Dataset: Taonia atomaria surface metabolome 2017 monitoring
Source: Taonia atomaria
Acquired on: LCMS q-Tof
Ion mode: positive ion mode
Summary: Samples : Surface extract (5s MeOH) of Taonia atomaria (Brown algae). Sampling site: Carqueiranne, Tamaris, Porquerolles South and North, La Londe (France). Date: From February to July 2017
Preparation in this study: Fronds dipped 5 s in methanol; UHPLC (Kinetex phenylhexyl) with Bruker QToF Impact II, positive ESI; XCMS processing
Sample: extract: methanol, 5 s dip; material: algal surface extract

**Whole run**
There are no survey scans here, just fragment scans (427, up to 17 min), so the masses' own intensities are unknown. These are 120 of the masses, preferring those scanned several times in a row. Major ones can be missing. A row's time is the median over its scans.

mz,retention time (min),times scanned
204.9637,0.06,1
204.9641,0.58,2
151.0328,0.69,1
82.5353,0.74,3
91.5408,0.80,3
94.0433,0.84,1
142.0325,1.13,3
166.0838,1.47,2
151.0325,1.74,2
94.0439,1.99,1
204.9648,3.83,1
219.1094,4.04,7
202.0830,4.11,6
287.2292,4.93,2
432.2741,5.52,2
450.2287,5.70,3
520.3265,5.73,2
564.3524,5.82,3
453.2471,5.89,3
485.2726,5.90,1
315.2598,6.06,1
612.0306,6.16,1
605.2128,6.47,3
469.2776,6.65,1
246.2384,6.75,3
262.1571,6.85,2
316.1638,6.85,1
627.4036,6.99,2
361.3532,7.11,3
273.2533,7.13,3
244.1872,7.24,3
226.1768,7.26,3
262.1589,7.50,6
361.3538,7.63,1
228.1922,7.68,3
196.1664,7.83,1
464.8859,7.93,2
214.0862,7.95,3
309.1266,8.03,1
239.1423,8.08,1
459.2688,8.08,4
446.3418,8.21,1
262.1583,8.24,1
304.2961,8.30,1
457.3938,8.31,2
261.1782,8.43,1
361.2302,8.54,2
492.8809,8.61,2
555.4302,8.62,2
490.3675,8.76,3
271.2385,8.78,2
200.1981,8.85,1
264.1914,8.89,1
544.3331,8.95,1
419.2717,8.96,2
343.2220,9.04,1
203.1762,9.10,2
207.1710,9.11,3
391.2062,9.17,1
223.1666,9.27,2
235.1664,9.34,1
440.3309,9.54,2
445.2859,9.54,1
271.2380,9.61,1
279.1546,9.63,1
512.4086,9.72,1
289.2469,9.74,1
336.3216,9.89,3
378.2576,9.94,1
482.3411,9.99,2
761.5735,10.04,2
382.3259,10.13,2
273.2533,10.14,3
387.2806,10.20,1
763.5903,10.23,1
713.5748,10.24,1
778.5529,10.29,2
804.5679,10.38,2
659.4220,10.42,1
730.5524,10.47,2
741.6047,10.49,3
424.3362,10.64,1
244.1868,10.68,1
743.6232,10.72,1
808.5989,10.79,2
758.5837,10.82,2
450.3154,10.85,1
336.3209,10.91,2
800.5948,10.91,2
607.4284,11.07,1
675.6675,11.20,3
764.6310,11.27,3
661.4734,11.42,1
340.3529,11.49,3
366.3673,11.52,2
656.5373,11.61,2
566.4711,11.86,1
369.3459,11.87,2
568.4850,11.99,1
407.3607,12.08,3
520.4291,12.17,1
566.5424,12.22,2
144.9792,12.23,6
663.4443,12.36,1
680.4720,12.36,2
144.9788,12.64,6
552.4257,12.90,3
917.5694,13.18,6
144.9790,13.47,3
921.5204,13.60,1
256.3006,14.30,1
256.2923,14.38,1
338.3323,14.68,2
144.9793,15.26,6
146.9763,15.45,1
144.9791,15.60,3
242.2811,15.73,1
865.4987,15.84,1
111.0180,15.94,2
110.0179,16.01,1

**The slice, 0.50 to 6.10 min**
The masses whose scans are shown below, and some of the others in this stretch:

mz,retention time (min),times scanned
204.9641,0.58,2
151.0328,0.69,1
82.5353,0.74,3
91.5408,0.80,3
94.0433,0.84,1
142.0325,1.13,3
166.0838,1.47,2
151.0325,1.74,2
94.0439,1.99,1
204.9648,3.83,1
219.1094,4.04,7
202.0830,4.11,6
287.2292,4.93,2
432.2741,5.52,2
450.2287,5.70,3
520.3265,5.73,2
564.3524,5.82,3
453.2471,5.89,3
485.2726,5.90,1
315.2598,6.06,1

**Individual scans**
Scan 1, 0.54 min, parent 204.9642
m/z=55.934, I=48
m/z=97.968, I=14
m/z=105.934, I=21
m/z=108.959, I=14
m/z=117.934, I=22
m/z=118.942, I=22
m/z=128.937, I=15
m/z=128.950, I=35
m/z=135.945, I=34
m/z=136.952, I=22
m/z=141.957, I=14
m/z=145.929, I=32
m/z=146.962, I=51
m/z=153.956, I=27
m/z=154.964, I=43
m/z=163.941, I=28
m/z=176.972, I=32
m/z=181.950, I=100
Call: Likely inorganic or metal-containing ion.

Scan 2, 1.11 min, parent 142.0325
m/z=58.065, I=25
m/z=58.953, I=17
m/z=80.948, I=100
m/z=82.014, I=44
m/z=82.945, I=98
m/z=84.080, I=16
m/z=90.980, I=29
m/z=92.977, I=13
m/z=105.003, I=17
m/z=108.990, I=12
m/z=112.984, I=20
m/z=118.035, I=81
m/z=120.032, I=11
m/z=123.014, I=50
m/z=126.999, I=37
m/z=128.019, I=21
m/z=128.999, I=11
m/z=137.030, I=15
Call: Unassigned.

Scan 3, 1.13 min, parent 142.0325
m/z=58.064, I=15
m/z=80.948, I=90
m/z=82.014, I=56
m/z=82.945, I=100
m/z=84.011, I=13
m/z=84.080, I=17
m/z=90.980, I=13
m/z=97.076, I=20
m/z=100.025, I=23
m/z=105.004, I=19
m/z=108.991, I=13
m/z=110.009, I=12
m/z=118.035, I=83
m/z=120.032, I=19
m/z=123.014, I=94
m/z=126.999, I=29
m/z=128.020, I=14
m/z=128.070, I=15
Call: No confident match or formula.

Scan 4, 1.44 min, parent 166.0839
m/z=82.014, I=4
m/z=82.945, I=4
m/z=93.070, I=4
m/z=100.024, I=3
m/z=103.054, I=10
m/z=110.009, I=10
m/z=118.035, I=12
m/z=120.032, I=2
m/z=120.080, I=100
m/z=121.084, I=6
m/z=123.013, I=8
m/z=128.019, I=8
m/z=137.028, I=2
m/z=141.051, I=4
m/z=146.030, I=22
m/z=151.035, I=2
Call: Likely formula C9H11NO2 ([M+H]+, ion C9H12NO2+).
Annotated peaks: 93.070 C7H9+ loss of C2H3NO2; 103.054 C8H7+ loss of CH5NO2; 120.080 C8H10N+ loss of CH2O2

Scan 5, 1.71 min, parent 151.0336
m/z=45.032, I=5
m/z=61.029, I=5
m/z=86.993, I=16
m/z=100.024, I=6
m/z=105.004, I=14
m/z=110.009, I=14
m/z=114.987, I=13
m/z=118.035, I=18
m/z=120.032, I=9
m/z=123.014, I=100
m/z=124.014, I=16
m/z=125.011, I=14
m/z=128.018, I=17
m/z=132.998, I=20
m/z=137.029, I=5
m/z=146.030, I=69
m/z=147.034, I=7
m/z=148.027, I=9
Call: Fragments with one fitting formula: 45.032 C2H5O+.

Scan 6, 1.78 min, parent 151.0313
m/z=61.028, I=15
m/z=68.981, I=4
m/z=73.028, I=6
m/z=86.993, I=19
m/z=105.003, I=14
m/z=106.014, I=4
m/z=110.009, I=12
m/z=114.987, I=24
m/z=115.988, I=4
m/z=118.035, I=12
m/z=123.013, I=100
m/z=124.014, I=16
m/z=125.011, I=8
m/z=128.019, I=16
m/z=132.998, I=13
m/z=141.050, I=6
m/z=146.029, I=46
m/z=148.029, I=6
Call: Fragments with one fitting formula: 73.028 C3H5O2+.

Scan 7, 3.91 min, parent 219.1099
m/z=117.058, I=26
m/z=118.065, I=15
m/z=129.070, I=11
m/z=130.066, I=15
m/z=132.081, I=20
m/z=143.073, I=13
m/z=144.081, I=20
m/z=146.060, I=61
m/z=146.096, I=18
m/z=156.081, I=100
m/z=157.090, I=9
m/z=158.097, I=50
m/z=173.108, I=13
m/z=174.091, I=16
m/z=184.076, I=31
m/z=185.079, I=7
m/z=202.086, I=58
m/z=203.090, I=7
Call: Precursor loses C2H5NO2 to 144.081. Ranked ion formulas (unconfirmed): C12H15N2O2+, score 0.89. Top candidate: [M+H]+ of C12H14N2O2. If C12H15N2O2+: peaks explained: 202.086 C12H12NO2+, 184.076 C12H10NO+, 174.091 C11H12NO+, 173.108 C11H13N2+, 158.097 C11H12N+, 156.081 C11H10N+, 146.096 C10H12N+, 146.060 C9H8NO+, 144.081 C10H10N+, 132.081 C9H10N+, 130.066 C9H8N+, 129.070 C10H9+, 118.065 C8H8N+.

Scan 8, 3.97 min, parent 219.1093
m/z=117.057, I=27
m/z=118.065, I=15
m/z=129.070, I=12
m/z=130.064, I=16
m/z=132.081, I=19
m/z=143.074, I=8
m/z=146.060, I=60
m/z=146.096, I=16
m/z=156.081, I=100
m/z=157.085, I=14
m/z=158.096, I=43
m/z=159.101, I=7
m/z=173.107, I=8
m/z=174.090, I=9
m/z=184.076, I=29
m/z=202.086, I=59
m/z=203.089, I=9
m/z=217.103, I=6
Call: Likely formula C12H14N2O2 ([M+H]+, ion C12H15N2O2+).
Annotated peaks: 117.057 C8H7N+•; 118.065 C8H8N+; 129.070 C10H9+ loss of C2H6N2O2; 130.064 C9H8N+ loss of C3H7NO2; 132.081 C9H10N+ loss of C3H5NO2; 146.060 C9H8NO+ loss of C3H7NO; 146.096 C10H12N+ loss of C2H3NO2; 156.081 C11H10N+ loss of CH5NO2; 158.096 C11H12N+ loss of CH3NO2; 173.107 C11H13N2+ loss of CH2O2; 174.090 C11H12NO+ loss of CH3NO; 184.076 C12H10NO+ loss of H2O + NH3; 202.086 C12H12NO2+ loss of NH3

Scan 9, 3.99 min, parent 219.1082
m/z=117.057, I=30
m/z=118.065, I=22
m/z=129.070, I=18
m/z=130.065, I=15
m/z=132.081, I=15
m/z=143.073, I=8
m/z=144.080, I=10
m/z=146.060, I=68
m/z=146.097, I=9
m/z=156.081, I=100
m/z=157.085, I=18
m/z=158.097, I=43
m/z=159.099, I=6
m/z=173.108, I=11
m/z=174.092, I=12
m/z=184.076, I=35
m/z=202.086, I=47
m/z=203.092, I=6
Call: Fragments with one fitting formula: 158.097 C11H12N+, 144.080 C10H10N+.

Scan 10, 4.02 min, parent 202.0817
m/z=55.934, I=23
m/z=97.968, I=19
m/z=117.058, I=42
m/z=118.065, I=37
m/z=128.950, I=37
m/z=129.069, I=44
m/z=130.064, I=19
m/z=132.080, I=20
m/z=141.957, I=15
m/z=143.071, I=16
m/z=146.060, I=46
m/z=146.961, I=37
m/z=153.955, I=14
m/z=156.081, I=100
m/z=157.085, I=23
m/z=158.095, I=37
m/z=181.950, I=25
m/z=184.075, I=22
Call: Elutes with scan 8, and together they fit one molecule, C12H14N2O2, as [M+H]+ there and [M+H-NH3]+ here. From this scan alone: Fragments with one fitting formula: 132.080 C9H10N+, 129.069 C10H9+, 118.065 C8H8N+.

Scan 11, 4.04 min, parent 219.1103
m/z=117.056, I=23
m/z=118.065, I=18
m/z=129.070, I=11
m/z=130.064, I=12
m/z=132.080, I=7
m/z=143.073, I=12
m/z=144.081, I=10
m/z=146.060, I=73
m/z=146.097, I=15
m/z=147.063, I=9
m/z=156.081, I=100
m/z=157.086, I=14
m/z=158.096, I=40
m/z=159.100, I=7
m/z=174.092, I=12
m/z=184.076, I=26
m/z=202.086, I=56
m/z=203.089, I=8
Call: Likely formula C12H14N2O2 ([M+H]+, ion C12H15N2O2+).
Annotated peaks: 117.056 C8H7N+•; 118.065 C8H8N+; 129.070 C10H9+ loss of C2H6N2O2; 130.064 C9H8N+ loss of C3H7NO2; 132.080 C9H10N+ loss of C3H5NO2; 143.073 C10H9N+•; 144.081 C10H10N+ loss of C2H5NO2; 146.060 C9H8NO+ loss of C3H7NO; 146.097 C10H12N+ loss of C2H3NO2; 156.081 C11H10N+ loss of CH5NO2; 158.096 C11H12N+ loss of CH3NO2; 174.092 C11H12NO+ loss of CH3NO; 184.076 C12H10NO+ loss of H2O + NH3; 202.086 C12H12NO2+ loss of NH3

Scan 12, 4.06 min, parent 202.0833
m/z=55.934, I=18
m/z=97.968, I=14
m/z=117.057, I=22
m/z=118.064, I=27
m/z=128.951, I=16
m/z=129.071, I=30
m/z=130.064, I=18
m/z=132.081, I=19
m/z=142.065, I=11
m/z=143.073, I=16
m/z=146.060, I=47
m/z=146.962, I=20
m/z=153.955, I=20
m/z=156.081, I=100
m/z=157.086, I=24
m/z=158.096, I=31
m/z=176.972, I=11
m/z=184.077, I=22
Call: Comes out with scan 8, and the two masses fit one molecule, C12H14N2O2, as [M+H]+ there and [M+H-NH3]+ here. The ion is then C12H12NO2+.
Annotated peaks: 117.057 C8H7N+•; 118.064 C8H8N+ loss of C4H4O2; 129.071 C10H9+ loss of C2H3NO2; 130.064 C9H8N+ loss of C3H4O2; 132.081 C9H10N+ loss of C3H2O2; 142.065 C10H8N+ loss of C2H4O2; 143.073 C10H9N+•; 146.060 C9H8NO+ loss of C3H4O; 156.081 C11H10N+ loss of CH2O2; 158.096 C11H12N+ loss of CO2

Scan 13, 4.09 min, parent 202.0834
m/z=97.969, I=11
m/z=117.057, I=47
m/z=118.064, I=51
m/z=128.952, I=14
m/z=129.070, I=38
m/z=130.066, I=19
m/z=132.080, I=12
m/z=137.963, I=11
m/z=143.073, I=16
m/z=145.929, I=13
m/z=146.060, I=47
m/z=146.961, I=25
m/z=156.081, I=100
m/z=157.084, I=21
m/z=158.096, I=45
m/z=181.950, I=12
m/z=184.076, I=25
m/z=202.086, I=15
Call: Elutes with scan 8, and together they fit one molecule, C12H14N2O2, as [M+H]+ there and [M+H-NH3]+ here. So this ion is probably C12H12NO2+.
Annotated peaks: 117.057 C8H7N+•; 118.064 C8H8N+ loss of C4H4O2; 129.070 C10H9+ loss of C2H3NO2; 130.066 C9H8N+ loss of C3H4O2; 132.080 C9H10N+ loss of C3H2O2; 143.073 C10H9N+•; 146.060 C9H8NO+ loss of C3H4O; 156.081 C11H10N+ loss of CH2O2; 158.096 C11H12N+ loss of CO2; 184.076 C12H10NO+ loss of H2O; 202.086 precursor

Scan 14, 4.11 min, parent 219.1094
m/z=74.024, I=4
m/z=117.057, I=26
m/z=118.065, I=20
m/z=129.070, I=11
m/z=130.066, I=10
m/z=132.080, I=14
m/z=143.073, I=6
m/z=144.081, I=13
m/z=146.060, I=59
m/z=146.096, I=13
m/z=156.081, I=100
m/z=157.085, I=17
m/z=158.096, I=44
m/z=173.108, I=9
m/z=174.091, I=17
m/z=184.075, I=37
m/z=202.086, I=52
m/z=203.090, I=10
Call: Fragments with one fitting formula: 144.081 C10H10N+.

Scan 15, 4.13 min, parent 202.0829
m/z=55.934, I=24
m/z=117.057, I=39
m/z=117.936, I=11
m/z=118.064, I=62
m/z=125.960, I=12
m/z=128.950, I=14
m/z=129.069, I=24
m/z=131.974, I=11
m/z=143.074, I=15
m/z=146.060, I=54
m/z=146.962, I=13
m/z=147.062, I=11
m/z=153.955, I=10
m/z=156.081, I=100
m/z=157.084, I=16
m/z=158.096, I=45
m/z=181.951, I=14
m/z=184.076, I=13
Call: Comes out with scan 8, and together they fit one molecule, C12H14N2O2, as [M+H]+ there and [M+H-NH3]+ here. Without that clue: Fragments with one fitting formula: 118.064 C8H8N+.

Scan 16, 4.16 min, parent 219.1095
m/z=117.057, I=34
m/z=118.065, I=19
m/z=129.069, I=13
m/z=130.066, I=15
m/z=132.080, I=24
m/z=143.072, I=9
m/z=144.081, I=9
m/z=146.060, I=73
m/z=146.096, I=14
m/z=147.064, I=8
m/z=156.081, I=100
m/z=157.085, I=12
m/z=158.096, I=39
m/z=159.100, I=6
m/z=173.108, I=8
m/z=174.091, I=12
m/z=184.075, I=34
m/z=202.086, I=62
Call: Precursor loses CH3NO to 174.091. Fragments with one fitting formula: 146.096 C10H12N+, 144.081 C10H10N+.

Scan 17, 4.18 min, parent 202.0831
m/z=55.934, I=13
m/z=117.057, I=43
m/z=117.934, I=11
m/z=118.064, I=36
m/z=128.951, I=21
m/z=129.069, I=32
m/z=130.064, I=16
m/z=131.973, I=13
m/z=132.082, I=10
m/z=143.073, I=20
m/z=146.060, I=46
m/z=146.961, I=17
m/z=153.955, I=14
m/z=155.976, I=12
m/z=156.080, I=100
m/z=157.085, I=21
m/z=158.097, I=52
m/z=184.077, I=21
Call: This mass peaks at the same time as that of scan 8, and the two masses fit one molecule, C12H14N2O2, as [M+H]+ there and [M+H-NH3]+ here. Going by this scan only: Fragments with one fitting formula: 130.064 C9H8N+.

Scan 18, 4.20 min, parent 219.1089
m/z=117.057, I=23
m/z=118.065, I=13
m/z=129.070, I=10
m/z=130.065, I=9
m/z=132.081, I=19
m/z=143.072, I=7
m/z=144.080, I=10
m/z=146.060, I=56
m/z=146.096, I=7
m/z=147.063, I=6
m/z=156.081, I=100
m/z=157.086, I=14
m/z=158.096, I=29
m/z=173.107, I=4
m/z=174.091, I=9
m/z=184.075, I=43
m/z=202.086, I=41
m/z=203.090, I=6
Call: Fragments with one fitting formula: 158.096 C11H12N+, 146.096 C10H12N+.

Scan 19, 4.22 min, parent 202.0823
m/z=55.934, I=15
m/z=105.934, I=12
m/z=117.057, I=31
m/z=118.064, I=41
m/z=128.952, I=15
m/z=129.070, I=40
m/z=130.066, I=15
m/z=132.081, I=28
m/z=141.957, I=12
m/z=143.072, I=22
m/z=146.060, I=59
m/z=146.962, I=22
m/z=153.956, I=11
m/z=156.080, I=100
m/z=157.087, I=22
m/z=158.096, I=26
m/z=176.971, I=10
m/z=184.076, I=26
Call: This mass peaks at the same time as that of scan 8, and the two masses fit one molecule, C12H14N2O2, as [M+H]+ there and [M+H-NH3]+ here. Going by this scan only: Fragments with one fitting formula: 132.081 C9H10N+, 129.070 C10H9+, 118.064 C8H8N+.

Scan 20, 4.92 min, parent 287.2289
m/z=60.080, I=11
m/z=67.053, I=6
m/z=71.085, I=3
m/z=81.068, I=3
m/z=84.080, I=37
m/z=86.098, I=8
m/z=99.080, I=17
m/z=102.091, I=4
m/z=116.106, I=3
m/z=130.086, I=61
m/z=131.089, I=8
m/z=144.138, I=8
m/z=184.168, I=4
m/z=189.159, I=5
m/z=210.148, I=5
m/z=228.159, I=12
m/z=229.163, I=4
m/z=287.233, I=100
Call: Composition C15H31N2O3+; not identified further. Likely class: Carboxylic acids and derivatives.
Candidates for C15H31N2O3 [M]+, with the chance of each: CCCCCC(=O)NC(CCCC[N+](C)(C)C)C(=O)O (in silico) 0.12; not listed 0.88
Annotated peaks: 60.080 C3H10N+; 67.053 C5H7+; 71.085 C5H11+; 84.080 C5H10N+; 99.080 C6H11O+; 102.091 C5H12NO+; 116.106 C6H14NO+; 130.086 C6H12NO2+; 144.138 C8H18NO+; 184.168 C11H22NO+; 189.159 C9H21N2O2+ loss of C6H10O; 210.148 C12H20NO2+; 228.159 C12H22NO3+ loss of C3H9N; 287.233 precursor

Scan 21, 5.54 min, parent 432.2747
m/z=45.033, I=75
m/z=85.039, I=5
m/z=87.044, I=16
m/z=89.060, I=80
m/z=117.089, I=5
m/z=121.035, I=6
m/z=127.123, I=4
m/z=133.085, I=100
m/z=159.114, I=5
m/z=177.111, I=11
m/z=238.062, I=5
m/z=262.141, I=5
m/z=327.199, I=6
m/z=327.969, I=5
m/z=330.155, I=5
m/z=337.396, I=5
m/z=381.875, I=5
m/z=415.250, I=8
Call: Likely Nonaethylene glycol, OCCOCCOCCOCCOCCOCCOCCOCCOCCO (C18H38O10, [M+NH4]+). Likely class: Organooxygen compounds.
Candidates for C18H38O10 [M+NH4]+, with the chance of each: Nonaethylene glycol, OCCOCCOCCOCCOCCOCCOCCOCCOCCO 0.78; not listed 0.22
Annotated peaks: 45.033 C2H5O+; 87.044 C4H7O2+; 89.060 C4H9O2+ (piece *CCOCCO); 133.085 C6H13O3+ (piece *CCOCCOCCO); 177.111 C8H17O4+ (piece *CCOCCOCCOCCO)

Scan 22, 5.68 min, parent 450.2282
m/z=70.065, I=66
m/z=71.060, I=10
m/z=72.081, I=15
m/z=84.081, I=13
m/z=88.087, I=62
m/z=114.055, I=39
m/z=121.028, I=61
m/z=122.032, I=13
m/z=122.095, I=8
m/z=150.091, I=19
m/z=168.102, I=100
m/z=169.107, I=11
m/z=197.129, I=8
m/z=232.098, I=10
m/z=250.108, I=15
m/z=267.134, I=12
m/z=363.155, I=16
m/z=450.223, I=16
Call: Fragments with one fitting formula: 114.055 C5H8NO2+, 88.087 C3H10N3+, 84.081 C5H10N+, 72.081 C4H10N+, 71.060 C3H7N2+, 70.065 C4H8N+.

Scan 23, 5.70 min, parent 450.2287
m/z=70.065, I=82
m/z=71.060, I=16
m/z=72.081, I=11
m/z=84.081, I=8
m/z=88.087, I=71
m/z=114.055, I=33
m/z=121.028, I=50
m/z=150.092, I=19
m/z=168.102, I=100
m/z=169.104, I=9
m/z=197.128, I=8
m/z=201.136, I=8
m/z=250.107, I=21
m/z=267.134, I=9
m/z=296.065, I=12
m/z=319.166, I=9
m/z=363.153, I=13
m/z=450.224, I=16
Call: Fragments with one fitting formula: 150.092 C9H12NO+, 114.055 C5H8NO2+, 88.087 C3H10N3+, 84.081 C5H10N+, 72.081 C4H10N+, 71.060 C3H7N2+, 70.065 C4H8N+.

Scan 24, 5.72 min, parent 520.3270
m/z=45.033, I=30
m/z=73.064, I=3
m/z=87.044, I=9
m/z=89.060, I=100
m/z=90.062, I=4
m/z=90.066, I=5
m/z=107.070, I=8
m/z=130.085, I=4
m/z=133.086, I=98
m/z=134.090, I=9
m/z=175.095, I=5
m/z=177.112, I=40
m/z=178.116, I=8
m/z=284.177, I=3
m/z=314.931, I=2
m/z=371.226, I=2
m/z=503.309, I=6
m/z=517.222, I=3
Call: Best structure, with high confidence: undecaethylene glycol, OCCOCCOCCOCCOCCOCCOCCOCCOCCOCCOCCO (C22H46O12, [M+NH4]+).
Candidates for C22H46O12 [M+NH4]+, with the chance of each: undecaethylene glycol, OCCOCCOCCOCCOCCOCCOCCOCCOCCOCCOCCO 0.93; not listed 0.07
Annotated peaks: 45.033 C2H5O+; 87.044 C4H7O2+; 89.060 C4H9O2+ (piece *CCOCCO); 107.070 C4H11O3+ (piece *OCCOCCO); 133.086 C6H13O3+ (piece *CCOCCOCCO); 177.112 C8H17O4+ (piece *CCOCCOCCOCCO); 503.309 C22H47O12+ loss of NH3

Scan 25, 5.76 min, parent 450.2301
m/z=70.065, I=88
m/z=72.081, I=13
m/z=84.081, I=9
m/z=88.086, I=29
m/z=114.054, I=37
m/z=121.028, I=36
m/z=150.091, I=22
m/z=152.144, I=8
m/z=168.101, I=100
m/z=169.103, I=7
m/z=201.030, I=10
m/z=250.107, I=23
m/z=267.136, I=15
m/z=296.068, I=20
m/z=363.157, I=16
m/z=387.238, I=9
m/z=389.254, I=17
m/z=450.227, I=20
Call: Fragments with one fitting formula: 114.054 C5H8NO2+, 88.086 C3H10N3+, 84.081 C5H10N+, 72.081 C4H10N+, 70.065 C4H8N+.

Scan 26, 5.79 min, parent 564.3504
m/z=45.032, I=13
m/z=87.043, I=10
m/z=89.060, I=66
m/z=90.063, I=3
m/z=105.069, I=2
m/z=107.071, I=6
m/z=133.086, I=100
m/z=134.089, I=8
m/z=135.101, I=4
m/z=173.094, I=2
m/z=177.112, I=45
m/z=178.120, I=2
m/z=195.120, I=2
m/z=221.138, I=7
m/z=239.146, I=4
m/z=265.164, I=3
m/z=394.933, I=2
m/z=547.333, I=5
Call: Best structure, with high confidence: dodecaethylene glycol, OCCOCCOCCOCCOCCOCCOCCOCCOCCOCCOCCOCCO (C24H50O13, [M+NH4]+).
Candidates for C24H50O13 [M+NH4]+, with the chance of each: dodecaethylene glycol, OCCOCCOCCOCCOCCOCCOCCOCCOCCOCCOCCOCCO 0.93; not listed 0.07
Annotated peaks: 89.060 C4H9O2+ (piece *CCOCCO); 107.071 C4H11O3+ (piece *OCCOCCO); 133.086 C6H13O3+ (piece *CCOCCOCCO); 177.112 C8H17O4+ (piece *CCOCCOCCOCCO); 221.138 C10H21O5+ (piece *CCOCCOCCOCCOCCO); 547.333 C24H51O13+ loss of NH3

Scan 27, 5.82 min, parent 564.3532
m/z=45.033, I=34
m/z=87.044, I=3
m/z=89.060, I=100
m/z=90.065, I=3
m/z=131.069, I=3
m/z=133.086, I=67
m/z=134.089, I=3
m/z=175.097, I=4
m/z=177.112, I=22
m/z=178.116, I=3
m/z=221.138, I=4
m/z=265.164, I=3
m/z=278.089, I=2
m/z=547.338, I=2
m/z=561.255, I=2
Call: Best structure, with high confidence: dodecaethylene glycol, OCCOCCOCCOCCOCCOCCOCCOCCOCCOCCOCCOCCO (C24H50O13, [M+NH4]+). Likely class: Organooxygen compounds.
Candidates for C24H50O13 [M+NH4]+, with the chance of each: dodecaethylene glycol, OCCOCCOCCOCCOCCOCCOCCOCCOCCOCCOCCOCCO 0.93; not listed 0.07
Annotated peaks: 45.033 C2H5O+; 89.060 C4H9O2+ (piece *CCOCCO); 133.086 C6H13O3+ (piece *CCOCCOCCO); 175.097 C8H15O4+; 177.112 C8H17O4+ (piece *CCOCCOCCOCCO)

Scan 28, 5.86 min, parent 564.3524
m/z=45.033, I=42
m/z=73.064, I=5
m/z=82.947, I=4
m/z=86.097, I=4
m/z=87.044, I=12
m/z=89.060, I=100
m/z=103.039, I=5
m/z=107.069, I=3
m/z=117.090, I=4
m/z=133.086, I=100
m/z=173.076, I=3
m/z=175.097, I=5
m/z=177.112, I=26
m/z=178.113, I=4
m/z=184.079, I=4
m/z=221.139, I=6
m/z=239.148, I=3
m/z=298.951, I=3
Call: Best structure, with high confidence: dodecaethylene glycol, OCCOCCOCCOCCOCCOCCOCCOCCOCCOCCOCCOCCO (C24H50O13, [M+NH4]+). Likely class: Organooxygen compounds.
Candidates for C24H50O13 [M+NH4]+, with the chance of each: dodecaethylene glycol, OCCOCCOCCOCCOCCOCCOCCOCCOCCOCCOCCOCCO 0.93; not listed 0.07
Annotated peaks: 45.033 C2H5O+; 73.064 C4H9O+; 87.044 C4H7O2+; 89.060 C4H9O2+ (piece *CCOCCO); 103.039 C4H7O3+; 133.086 C6H13O3+ (piece *CCOCCOCCO); 175.097 C8H15O4+; 177.112 C8H17O4+ (piece *CCOCCOCCOCCO); 221.139 C10H21O5+ (piece *CCOCCOCCOCCOCCO)

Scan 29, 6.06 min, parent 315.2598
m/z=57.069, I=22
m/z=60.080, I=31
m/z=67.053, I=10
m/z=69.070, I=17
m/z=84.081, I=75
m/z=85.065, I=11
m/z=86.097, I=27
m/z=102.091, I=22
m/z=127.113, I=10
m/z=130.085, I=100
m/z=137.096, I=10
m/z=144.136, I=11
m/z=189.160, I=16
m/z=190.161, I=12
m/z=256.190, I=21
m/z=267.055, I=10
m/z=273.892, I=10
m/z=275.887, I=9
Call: Fragments with one fitting formula: 86.097 C5H12N+, 85.065 C5H9O+, 84.081 C5H10N+, 69.070 C5H9+, 60.080 C3H10N+, 57.069 C4H9+.

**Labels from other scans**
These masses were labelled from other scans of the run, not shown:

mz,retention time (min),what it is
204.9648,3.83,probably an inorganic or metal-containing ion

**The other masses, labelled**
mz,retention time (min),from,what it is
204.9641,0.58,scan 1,probably an inorganic or metal-containing ion
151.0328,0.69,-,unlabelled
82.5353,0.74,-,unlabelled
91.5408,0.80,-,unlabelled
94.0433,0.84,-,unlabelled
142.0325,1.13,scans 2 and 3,unlabelled
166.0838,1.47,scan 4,probably C9H11NO2 [M+H]+
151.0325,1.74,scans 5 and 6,unlabelled
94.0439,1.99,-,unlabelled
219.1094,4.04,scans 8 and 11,probably C12H14N2O2 [M+H]+
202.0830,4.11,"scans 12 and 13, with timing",probably [M+H-NH3]+ of the molecule that gives 219.1094 (C12H14N2O2)
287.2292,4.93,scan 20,C15H31N2O3+
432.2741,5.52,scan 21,"likely Nonaethylene glycol, C18H38O10 [M+NH4]+, usually a lab contaminant"
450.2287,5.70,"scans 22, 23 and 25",unlabelled
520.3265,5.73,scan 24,"undecaethylene glycol, C22H46O12 [M+NH4]+, usually a lab contaminant"
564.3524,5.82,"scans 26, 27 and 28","dodecaethylene glycol, C24H50O13 [M+NH4]+, usually a lab contaminant"
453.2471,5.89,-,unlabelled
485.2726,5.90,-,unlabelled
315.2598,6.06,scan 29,unlabelled

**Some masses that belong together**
- At 4.04 min, 2 masses probably come from one molecule, C12H14N2O2: 219.1094 [M+H]+ and 202.0830 [M+H-NH3]+.